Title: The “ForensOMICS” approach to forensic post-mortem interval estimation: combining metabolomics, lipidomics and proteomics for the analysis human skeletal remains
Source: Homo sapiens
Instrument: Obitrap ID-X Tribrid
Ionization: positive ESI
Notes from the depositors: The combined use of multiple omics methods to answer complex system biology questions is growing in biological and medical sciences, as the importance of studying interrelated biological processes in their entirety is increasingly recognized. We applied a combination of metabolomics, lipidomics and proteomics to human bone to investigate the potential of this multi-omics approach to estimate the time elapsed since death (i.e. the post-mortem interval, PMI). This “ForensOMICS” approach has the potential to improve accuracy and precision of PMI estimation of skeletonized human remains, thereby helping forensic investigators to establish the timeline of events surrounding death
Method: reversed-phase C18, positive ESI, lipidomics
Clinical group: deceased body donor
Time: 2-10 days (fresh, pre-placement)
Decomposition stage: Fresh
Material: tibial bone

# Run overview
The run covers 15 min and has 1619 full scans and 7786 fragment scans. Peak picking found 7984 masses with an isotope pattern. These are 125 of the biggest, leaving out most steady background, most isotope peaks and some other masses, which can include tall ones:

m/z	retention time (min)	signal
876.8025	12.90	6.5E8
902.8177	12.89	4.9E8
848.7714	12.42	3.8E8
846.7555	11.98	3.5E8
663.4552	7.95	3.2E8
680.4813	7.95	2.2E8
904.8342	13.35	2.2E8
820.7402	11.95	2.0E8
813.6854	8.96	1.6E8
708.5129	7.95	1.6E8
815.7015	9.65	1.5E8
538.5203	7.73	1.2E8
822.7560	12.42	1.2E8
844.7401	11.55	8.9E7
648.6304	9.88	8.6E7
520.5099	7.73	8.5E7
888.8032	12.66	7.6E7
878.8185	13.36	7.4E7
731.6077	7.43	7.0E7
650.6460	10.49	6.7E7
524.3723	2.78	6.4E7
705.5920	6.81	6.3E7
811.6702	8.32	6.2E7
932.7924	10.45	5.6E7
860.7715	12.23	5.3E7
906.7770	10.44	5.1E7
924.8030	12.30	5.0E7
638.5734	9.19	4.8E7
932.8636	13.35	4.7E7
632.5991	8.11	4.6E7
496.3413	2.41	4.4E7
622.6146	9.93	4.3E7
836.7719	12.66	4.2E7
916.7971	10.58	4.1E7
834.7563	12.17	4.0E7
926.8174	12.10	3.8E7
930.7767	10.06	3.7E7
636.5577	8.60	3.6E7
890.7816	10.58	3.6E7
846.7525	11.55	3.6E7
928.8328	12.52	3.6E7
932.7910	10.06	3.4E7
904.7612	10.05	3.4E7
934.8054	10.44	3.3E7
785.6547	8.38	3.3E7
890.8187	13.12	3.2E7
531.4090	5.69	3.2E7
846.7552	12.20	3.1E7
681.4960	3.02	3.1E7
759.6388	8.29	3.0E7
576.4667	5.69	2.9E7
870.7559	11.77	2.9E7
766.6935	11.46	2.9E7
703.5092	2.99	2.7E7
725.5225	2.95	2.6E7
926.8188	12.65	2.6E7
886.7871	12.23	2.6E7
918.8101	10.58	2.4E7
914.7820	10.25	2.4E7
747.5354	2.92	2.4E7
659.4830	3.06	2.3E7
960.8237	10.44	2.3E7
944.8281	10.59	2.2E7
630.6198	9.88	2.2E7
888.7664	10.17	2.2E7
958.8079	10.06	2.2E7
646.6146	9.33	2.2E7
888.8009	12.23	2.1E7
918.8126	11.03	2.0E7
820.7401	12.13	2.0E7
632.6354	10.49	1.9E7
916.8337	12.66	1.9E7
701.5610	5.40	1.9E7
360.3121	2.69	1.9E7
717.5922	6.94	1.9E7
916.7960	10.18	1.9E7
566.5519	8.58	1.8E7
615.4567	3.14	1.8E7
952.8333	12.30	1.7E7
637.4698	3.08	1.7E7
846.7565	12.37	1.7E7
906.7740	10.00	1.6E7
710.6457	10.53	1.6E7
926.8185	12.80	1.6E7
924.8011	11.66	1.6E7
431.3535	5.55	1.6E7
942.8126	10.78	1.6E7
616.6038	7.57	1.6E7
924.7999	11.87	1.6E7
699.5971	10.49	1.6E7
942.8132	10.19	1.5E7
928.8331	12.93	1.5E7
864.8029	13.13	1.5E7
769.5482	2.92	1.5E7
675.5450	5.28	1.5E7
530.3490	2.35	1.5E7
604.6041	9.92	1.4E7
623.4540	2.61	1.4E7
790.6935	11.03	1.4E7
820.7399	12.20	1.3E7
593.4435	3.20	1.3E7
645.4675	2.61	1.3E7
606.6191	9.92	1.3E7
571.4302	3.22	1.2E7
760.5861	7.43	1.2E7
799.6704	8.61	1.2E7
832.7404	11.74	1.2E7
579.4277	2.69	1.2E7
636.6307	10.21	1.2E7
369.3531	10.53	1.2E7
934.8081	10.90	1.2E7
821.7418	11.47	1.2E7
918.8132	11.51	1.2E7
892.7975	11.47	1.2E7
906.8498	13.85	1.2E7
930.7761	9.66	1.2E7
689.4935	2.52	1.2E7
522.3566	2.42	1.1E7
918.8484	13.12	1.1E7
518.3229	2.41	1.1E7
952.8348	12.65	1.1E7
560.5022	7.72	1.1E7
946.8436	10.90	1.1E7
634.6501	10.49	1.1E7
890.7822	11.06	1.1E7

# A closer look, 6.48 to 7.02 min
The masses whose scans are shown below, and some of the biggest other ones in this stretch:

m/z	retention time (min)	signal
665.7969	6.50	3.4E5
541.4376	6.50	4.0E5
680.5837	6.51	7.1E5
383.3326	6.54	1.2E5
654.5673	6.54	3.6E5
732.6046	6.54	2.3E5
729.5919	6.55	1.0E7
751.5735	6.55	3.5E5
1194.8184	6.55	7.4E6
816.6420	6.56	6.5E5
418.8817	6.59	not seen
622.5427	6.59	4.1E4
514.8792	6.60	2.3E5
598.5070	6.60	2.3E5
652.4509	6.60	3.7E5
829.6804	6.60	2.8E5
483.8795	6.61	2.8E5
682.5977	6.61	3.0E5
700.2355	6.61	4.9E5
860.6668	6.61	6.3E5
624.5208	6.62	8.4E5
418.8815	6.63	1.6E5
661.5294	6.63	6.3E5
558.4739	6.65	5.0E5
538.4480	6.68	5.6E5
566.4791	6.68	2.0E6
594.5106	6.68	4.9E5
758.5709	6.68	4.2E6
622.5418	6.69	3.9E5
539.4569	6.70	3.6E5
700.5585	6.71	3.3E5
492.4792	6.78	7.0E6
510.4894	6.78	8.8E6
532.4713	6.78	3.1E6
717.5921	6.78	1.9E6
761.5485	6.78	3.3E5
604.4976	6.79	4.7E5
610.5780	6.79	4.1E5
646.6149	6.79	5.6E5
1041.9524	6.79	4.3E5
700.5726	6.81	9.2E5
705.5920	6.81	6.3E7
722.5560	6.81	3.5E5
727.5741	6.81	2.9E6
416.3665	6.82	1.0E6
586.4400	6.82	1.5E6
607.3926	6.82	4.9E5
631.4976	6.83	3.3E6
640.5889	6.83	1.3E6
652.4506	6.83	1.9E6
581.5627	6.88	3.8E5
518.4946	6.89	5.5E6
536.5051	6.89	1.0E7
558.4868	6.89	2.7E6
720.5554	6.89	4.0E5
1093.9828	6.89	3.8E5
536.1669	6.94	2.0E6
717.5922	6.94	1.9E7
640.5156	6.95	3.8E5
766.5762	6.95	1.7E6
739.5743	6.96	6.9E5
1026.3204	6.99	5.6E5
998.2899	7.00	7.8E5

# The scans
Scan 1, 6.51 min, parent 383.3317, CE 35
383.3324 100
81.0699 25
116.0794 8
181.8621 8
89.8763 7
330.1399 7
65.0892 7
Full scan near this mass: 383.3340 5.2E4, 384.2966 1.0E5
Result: Composition C27H43O+; not identified further. A better scan would help confirm this.

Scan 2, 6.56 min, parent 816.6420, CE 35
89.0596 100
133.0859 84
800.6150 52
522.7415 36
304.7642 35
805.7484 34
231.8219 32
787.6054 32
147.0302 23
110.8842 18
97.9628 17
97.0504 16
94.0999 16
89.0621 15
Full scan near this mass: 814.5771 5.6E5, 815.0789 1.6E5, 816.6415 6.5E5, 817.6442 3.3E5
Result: Best ion formula, uncertain: C42H90NO13+. A better scan would help confirm this.

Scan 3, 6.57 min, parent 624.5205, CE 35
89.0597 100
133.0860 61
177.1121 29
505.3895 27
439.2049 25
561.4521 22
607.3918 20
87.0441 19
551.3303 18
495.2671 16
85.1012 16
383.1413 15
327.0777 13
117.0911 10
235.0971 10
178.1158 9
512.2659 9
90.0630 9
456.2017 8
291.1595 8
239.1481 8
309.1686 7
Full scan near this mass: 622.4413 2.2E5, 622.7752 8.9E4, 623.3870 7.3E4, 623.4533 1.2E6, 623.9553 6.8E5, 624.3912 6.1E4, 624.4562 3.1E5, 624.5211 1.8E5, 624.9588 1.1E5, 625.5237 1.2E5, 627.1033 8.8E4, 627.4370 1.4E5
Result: Best ion formula, uncertain: C37H70NO6+. The spectrum may be mixed.
Peaks: 561.4521: C35H61O5+; 309.1686: C17H25O5+; 291.1595: C17H23O4+; 239.1481: C10H23O6+; 235.0971: C13H15O4+; 117.0911: C6H13O2+; 87.0441: C4H7O2+; 85.1012: C6H13+

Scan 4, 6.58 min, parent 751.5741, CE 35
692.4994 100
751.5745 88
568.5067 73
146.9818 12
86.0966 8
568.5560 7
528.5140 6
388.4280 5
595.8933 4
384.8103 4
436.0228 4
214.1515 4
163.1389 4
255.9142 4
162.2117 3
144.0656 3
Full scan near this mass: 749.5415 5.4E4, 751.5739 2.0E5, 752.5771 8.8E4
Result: Lipid SM 36:2;O2 (C41H81N2O6P, [M+Na]+); chains and positions are not fixed.
Peaks: 751.5745: C41H81N2NaO6P+ (precursor); 692.4994: C38H72NNaO6P+; 568.5067: C36H67NNaO2+; 528.5140: C36H66NO+; 146.9818: C2H5NaO4P+; 86.0966: C5H12N+

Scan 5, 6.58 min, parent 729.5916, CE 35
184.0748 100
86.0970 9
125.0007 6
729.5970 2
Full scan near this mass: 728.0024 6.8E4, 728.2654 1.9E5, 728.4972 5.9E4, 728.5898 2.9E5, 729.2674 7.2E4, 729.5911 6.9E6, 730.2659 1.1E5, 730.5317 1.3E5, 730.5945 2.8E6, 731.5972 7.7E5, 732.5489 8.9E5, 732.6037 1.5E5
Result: Appears at about the same time as scan 4, and the two masses fit one molecule, C41H81N2O6P, as [M+Na]+ there and [M+H]+ here. Lipid SM 36:2;O2 (C41H81N2O6P, [M+H]+); chains and positions are not fixed. A better scan would help confirm this.
Peaks: 729.5970: C41H82N2O6P+ (precursor); 184.0748: C12H10NO+; 125.0007: C2H6O4P+; 86.0970: C5H12N+

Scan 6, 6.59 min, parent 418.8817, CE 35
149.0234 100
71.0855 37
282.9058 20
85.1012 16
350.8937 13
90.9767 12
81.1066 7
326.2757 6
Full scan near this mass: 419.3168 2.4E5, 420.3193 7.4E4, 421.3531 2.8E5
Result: Small ions: 85.1012 C6H13+, 71.0855 C5H11+. Formula: undetermined. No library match.

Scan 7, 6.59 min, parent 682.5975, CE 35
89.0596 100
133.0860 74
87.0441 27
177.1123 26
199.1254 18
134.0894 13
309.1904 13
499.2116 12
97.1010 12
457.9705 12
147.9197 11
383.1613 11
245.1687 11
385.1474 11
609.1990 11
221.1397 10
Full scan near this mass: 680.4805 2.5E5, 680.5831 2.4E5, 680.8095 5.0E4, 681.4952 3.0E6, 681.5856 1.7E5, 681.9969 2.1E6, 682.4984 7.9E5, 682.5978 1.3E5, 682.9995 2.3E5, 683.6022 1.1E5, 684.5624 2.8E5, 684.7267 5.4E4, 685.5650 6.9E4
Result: Small ions: 97.1010 C7H13+, 89.0596 C4H9O2+, 87.0441 C4H7O2+. Often a marker: 89.0596 (polyethylene glycol unit); isomers are possible. Formula: undetermined. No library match. The spectrum may be mixed.

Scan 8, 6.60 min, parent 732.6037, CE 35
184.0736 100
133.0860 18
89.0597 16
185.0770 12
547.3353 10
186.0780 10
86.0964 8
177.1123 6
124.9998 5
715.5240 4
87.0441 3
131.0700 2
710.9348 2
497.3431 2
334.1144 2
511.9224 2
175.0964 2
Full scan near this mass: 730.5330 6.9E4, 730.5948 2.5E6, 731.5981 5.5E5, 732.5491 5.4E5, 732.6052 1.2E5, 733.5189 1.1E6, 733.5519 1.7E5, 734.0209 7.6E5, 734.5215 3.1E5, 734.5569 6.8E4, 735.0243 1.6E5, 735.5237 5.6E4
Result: Small ions: 89.0597 C4H9O2+, 86.0964 C5H12N+. Often a marker: 89.0597 (polyethylene glycol unit); isomers are possible. Formula: undetermined. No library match. The spectrum may be mixed.

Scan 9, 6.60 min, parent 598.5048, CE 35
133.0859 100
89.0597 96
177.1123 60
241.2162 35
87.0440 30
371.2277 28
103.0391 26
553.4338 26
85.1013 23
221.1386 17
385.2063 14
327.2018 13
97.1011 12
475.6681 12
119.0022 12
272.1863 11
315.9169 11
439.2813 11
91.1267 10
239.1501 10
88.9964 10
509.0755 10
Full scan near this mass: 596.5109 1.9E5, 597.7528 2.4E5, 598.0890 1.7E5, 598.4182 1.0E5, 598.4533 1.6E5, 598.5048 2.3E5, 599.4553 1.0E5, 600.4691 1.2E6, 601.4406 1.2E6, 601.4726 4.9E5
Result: Small ions: 103.0391 C4H7O3+, 97.1011 C7H13+, 89.0597 C4H9O2+, 87.0440 C4H7O2+, 85.1013 C6H13+. Often a marker: 89.0597 (polyethylene glycol unit); isomers are possible. Formula: undetermined. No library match. The spectrum may be mixed.

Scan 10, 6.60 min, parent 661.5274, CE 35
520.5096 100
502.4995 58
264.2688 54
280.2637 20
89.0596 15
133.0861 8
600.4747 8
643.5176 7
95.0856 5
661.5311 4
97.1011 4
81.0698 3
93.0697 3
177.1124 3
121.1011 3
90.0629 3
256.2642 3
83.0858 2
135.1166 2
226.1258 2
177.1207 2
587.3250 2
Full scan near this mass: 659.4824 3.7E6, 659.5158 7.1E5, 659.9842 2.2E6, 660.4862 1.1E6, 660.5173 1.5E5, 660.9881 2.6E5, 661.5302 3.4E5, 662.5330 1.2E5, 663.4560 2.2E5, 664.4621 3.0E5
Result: Probably PE-Cer 34:1;O2, C36H73N2O6P, as [M+H]+.
Peaks: 661.5311: C36H74N2O6P+ (precursor); 643.5176: C36H72N2O5P+; 600.4747: C34H67NO5P+; 520.5096: C34H66NO2+; 502.4995: C34H64NO+; 280.2637: C18H34NO+; 264.2688: C18H34N+; 95.0856: C7H11+

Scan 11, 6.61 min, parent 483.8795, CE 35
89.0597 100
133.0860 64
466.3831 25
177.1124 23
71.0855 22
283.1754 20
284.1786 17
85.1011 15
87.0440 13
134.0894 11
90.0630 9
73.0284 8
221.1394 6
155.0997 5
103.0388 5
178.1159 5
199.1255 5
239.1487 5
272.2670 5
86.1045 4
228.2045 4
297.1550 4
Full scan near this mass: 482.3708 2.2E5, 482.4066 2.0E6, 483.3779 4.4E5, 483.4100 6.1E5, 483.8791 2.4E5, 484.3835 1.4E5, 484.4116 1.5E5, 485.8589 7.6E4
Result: Small ions: 103.0388 C4H7O3+, 89.0597 C4H9O2+, 87.0440 C4H7O2+, 85.1011 C6H13+, 73.0284 C3H5O2+, 71.0855 C5H11+. Often a marker: 89.0597 (polyethylene glycol unit); isomers are possible. Formula: undetermined. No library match. The spectrum may be mixed.

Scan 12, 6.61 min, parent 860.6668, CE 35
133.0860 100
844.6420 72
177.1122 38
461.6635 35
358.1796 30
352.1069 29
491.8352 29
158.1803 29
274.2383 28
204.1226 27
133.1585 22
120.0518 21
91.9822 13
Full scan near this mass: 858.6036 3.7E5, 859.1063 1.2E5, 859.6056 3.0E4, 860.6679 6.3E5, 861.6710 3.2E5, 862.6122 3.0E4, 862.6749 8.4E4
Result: Best ion formula, uncertain: C44H94NO14+. A better scan would help confirm this.

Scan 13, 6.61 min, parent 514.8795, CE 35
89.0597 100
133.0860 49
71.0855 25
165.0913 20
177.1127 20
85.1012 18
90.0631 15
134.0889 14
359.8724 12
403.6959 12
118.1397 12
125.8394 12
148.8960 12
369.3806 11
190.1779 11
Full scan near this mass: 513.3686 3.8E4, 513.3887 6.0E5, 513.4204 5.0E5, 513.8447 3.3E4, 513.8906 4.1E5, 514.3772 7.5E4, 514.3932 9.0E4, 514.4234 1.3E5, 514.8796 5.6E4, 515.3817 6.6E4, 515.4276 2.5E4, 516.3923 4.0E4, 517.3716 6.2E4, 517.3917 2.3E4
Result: Small ions: 165.0913 C10H13O2+, 89.0597 C4H9O2+, 85.1012 C6H13+, 71.0855 C5H11+. Often a marker: 89.0597 (polyethylene glycol unit); isomers are possible. Formula: undetermined. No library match. The spectrum may be mixed.

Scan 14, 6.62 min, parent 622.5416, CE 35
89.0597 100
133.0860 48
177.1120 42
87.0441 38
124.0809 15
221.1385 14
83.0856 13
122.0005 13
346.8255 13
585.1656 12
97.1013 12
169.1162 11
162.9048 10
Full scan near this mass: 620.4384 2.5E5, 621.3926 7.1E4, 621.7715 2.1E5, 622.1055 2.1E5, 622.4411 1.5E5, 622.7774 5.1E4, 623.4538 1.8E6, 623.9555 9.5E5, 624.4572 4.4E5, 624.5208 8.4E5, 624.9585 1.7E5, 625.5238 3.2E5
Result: Small ions: 97.1013 C7H13+, 89.0597 C4H9O2+, 87.0441 C4H7O2+, 83.0856 C6H11+. Often a marker: 89.0597 (polyethylene glycol unit); isomers are possible. Formula: undetermined. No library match.

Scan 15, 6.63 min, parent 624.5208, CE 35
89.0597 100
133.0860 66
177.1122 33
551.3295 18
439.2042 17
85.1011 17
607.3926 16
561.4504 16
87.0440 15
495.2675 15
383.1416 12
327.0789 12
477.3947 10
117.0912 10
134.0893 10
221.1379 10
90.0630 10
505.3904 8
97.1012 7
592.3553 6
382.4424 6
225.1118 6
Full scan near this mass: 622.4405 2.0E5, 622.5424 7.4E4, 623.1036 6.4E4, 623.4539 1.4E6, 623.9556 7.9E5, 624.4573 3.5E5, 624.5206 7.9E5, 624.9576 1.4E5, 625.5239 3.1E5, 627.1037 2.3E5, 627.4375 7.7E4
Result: Best ion formula, uncertain: C37H70NO6+. The spectrum may be mixed.
Peaks: 561.4504: C35H61O5+; 477.3947: C30H53O4+; 382.4424: C26H56N+; 225.1118: C12H17O4+; 117.0912: C6H13O2+; 97.1012: C7H13+; 87.0440: C4H7O2+; 85.1011: C6H13+

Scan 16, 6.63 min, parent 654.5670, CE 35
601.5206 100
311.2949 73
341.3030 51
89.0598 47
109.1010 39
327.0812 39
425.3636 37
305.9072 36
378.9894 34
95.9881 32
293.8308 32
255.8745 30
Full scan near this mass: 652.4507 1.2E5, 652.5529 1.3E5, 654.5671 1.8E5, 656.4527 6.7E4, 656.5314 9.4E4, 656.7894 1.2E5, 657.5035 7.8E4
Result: Best ion formula, uncertain: C39H76NO6+.
Peaks: 601.5206: C39H69O4+; 425.3636: C26H49O4+; 311.2949: C20H39O2+; 109.1010: C8H13+

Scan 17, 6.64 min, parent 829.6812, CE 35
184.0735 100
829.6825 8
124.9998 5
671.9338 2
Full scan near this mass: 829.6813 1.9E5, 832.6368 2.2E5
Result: Best ion formula, uncertain: C47H94N2O7P+.
Peaks: 829.6825: C47H94N2O7P+ (precursor); 184.0735: C5H15NO4P+; 124.9998: C2H6O4P+

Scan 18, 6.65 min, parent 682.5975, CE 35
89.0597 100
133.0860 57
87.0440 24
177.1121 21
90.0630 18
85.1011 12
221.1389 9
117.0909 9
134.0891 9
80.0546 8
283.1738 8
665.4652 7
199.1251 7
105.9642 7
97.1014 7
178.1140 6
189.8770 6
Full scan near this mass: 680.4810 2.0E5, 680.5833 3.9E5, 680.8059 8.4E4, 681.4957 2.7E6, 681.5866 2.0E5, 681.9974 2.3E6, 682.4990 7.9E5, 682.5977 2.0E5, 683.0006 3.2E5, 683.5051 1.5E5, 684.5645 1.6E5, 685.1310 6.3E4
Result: Best ion formula, uncertain: C41H80NO6+. The spectrum may be mixed.
Peaks: 117.0909: C6H13O2+; 97.1014: C7H13+; 87.0440: C4H7O2+; 85.1011: C6H13+

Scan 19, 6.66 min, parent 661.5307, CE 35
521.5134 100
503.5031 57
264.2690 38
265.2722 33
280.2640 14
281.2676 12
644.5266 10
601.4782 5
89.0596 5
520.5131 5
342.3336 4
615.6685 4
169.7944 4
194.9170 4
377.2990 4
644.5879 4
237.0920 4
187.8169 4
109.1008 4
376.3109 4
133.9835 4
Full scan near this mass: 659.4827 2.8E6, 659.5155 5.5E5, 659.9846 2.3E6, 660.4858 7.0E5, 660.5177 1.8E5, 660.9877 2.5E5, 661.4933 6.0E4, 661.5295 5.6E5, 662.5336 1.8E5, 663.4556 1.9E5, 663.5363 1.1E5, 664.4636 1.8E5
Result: Composition C36H74N2O6P+; not identified further. A better scan would help confirm this.

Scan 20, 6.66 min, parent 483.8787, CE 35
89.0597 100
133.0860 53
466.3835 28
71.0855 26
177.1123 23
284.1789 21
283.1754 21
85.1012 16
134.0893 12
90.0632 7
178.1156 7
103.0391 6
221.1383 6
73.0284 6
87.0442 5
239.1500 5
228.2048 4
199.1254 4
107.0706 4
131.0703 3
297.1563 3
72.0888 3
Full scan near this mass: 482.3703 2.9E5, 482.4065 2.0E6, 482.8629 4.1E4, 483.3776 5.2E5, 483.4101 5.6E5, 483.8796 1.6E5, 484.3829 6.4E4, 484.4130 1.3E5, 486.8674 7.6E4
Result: Small ions: 103.0391 C4H7O3+, 89.0597 C4H9O2+, 85.1012 C6H13+, 73.0284 C3H5O2+, 71.0855 C5H11+. Often a marker: 89.0597 (polyethylene glycol unit); isomers are possible. Formula: undetermined. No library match. The spectrum may be mixed.

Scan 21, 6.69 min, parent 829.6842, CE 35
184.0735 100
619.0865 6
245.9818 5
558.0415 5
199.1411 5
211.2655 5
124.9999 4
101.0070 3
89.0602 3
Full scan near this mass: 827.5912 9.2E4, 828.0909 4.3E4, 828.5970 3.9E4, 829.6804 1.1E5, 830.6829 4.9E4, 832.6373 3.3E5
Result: Best ion formula, uncertain: C47H94N2O7P+. A better scan would help confirm this.
Peaks: 184.0735: C5H15NO4P+

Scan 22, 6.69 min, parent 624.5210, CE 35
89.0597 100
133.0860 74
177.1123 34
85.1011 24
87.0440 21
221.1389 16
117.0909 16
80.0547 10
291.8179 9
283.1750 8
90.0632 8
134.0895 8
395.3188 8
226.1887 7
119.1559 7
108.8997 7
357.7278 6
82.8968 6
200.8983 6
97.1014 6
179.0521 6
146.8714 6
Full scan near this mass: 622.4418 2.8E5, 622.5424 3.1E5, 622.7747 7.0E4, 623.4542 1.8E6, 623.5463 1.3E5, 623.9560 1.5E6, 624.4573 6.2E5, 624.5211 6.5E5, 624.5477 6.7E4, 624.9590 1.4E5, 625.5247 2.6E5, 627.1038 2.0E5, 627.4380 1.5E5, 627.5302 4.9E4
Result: Likely formula C37H66O6 ([M+NH4]+, ion C37H70NO6+). The spectrum may be mixed.
Peaks: 117.0909: C6H13O2+; 97.1014: C7H13+; 87.0440: C4H7O2+; 85.1011: C6H13+

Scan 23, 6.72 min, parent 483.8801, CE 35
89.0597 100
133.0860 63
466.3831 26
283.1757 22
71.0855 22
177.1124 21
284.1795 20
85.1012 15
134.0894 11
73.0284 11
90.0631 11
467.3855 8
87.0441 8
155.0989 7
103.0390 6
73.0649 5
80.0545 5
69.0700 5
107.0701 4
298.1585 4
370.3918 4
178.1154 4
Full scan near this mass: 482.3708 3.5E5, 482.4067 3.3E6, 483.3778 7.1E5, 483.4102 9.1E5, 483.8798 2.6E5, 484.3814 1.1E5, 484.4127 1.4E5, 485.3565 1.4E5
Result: Small ions: 103.0390 C4H7O3+, 89.0597 C4H9O2+, 87.0441 C4H7O2+, 85.1012 C6H13+, 73.0649 C4H9O+, 73.0284 C3H5O2+, 71.0855 C5H11+. Often a marker: 89.0597 (polyethylene glycol unit); isomers are possible. Formula: undetermined. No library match. The spectrum may be mixed.

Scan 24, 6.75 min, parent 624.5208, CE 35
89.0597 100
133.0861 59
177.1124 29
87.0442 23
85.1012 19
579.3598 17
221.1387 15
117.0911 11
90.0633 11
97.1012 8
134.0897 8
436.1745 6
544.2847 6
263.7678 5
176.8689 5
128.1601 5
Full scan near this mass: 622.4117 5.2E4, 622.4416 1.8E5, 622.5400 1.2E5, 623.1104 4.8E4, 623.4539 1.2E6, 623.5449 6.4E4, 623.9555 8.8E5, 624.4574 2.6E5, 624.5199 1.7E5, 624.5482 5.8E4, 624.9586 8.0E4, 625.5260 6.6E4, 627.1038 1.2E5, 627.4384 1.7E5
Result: Likely formula C37H66O6 ([M+NH4]+, ion C37H70NO6+). The spectrum may be mixed.
Peaks: 117.0911: C6H13O2+; 97.1012: C7H13+; 87.0442: C4H7O2+; 85.1012: C6H13+

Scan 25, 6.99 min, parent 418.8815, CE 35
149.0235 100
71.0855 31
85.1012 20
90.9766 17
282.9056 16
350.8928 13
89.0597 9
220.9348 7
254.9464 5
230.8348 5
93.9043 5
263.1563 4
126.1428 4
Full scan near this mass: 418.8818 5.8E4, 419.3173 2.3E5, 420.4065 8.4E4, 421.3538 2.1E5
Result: Small ions: 89.0597 C4H9O2+, 85.1012 C6H13+, 71.0855 C5H11+. Formula: undetermined. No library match. The spectrum may be mixed.

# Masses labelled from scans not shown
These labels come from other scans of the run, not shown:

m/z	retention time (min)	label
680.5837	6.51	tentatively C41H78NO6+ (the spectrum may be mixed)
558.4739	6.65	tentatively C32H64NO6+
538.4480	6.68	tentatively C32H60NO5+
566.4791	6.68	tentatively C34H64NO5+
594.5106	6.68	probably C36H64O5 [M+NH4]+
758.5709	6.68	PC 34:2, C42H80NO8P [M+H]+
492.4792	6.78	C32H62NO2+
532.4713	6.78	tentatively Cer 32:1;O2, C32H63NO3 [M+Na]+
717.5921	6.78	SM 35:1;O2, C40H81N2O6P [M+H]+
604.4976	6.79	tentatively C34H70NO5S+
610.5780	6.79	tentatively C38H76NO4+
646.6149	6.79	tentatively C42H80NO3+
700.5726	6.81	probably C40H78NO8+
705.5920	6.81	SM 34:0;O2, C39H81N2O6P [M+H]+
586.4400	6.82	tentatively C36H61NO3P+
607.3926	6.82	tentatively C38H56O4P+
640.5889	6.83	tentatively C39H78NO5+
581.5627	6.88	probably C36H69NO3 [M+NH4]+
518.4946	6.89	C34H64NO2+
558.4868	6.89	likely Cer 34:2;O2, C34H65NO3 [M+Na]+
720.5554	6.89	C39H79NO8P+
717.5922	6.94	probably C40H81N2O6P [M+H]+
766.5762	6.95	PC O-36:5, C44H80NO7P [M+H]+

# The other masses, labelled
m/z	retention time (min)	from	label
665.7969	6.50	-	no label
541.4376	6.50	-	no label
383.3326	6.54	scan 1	probably C27H43O+
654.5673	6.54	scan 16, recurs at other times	tentatively C39H76NO6+ (perhaps background, or a peak's tail)
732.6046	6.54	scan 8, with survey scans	probably an isotope peak of 729.5919
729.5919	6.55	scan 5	likely SM 36:2;O2, C41H81N2O6P [M+H]+
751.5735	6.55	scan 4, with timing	probably [M+Na]+ of the molecule that gives 729.5919 (likely SM 36:2;O2)
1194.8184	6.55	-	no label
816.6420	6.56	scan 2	tentatively C42H90NO13+
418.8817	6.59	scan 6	no label
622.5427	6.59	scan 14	no label
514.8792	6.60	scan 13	no label
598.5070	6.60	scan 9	no label
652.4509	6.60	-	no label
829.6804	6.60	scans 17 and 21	tentatively C47H94N2O7P+
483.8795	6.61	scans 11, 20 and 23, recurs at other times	no label (perhaps background, or a peak's tail)
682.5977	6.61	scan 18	tentatively C41H80NO6+ (the spectrum may be mixed)
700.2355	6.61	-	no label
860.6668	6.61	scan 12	tentatively C44H94NO14+
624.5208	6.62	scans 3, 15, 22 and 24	probably C37H66O6 [M+NH4]+ (the spectrum may be mixed)
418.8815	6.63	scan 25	no label
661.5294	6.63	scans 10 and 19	likely PE-Cer 34:1;O2, C36H73N2O6P [M+H]+
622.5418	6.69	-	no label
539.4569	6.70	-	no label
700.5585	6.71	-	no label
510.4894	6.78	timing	probably [M+H]+ of the molecule that gives 532.4713 (tentatively Cer 32:1;O2)
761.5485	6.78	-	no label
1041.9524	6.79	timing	probably [2M+Na]+ of the molecule that gives 532.4713 (tentatively Cer 32:1;O2)
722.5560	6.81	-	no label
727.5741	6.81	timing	probably [M+Na]+ of the molecule that gives 705.5920 (SM 34:0;O2)
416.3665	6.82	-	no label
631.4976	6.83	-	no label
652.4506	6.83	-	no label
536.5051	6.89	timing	probably [M+H]+ of the molecule that gives 558.4868 (likely Cer 34:2;O2)
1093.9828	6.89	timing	probably [2M+Na]+ of the molecule that gives 558.4868 (likely Cer 34:2;O2)
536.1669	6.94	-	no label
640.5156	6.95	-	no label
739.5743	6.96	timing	probably [M+Na]+ of the molecule that gives 717.5922 (C40H81N2O6P)
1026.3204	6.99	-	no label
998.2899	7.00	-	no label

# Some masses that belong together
- At 6.55 min, 2 masses probably come from one molecule, likely SM 36:2;O2 (C41H81N2O6P): 729.5919 [M+H]+ and 751.5735 [M+Na]+.
- At 6.78 min, 3 masses probably come from one molecule, tentatively Cer 32:1;O2 (C32H63NO3): 532.4713 [M+Na]+, 510.4894 [M+H]+ and 1041.9524 [2M+Na]+.
- At 6.81 min, 2 masses probably come from one molecule, SM 34:0;O2 (C39H81N2O6P): 705.5920 [M+H]+ and 727.5741 [M+Na]+.
- At 6.89 min, 3 masses probably come from one molecule, likely Cer 34:2;O2 (C34H65NO3): 558.4868 [M+Na]+, 536.5051 [M+H]+ and 1093.9828 [2M+Na]+.
- At 6.94 min, 2 masses probably come from one molecule, C40H81N2O6P: 717.5922 [M+H]+ and 739.5743 [M+Na]+.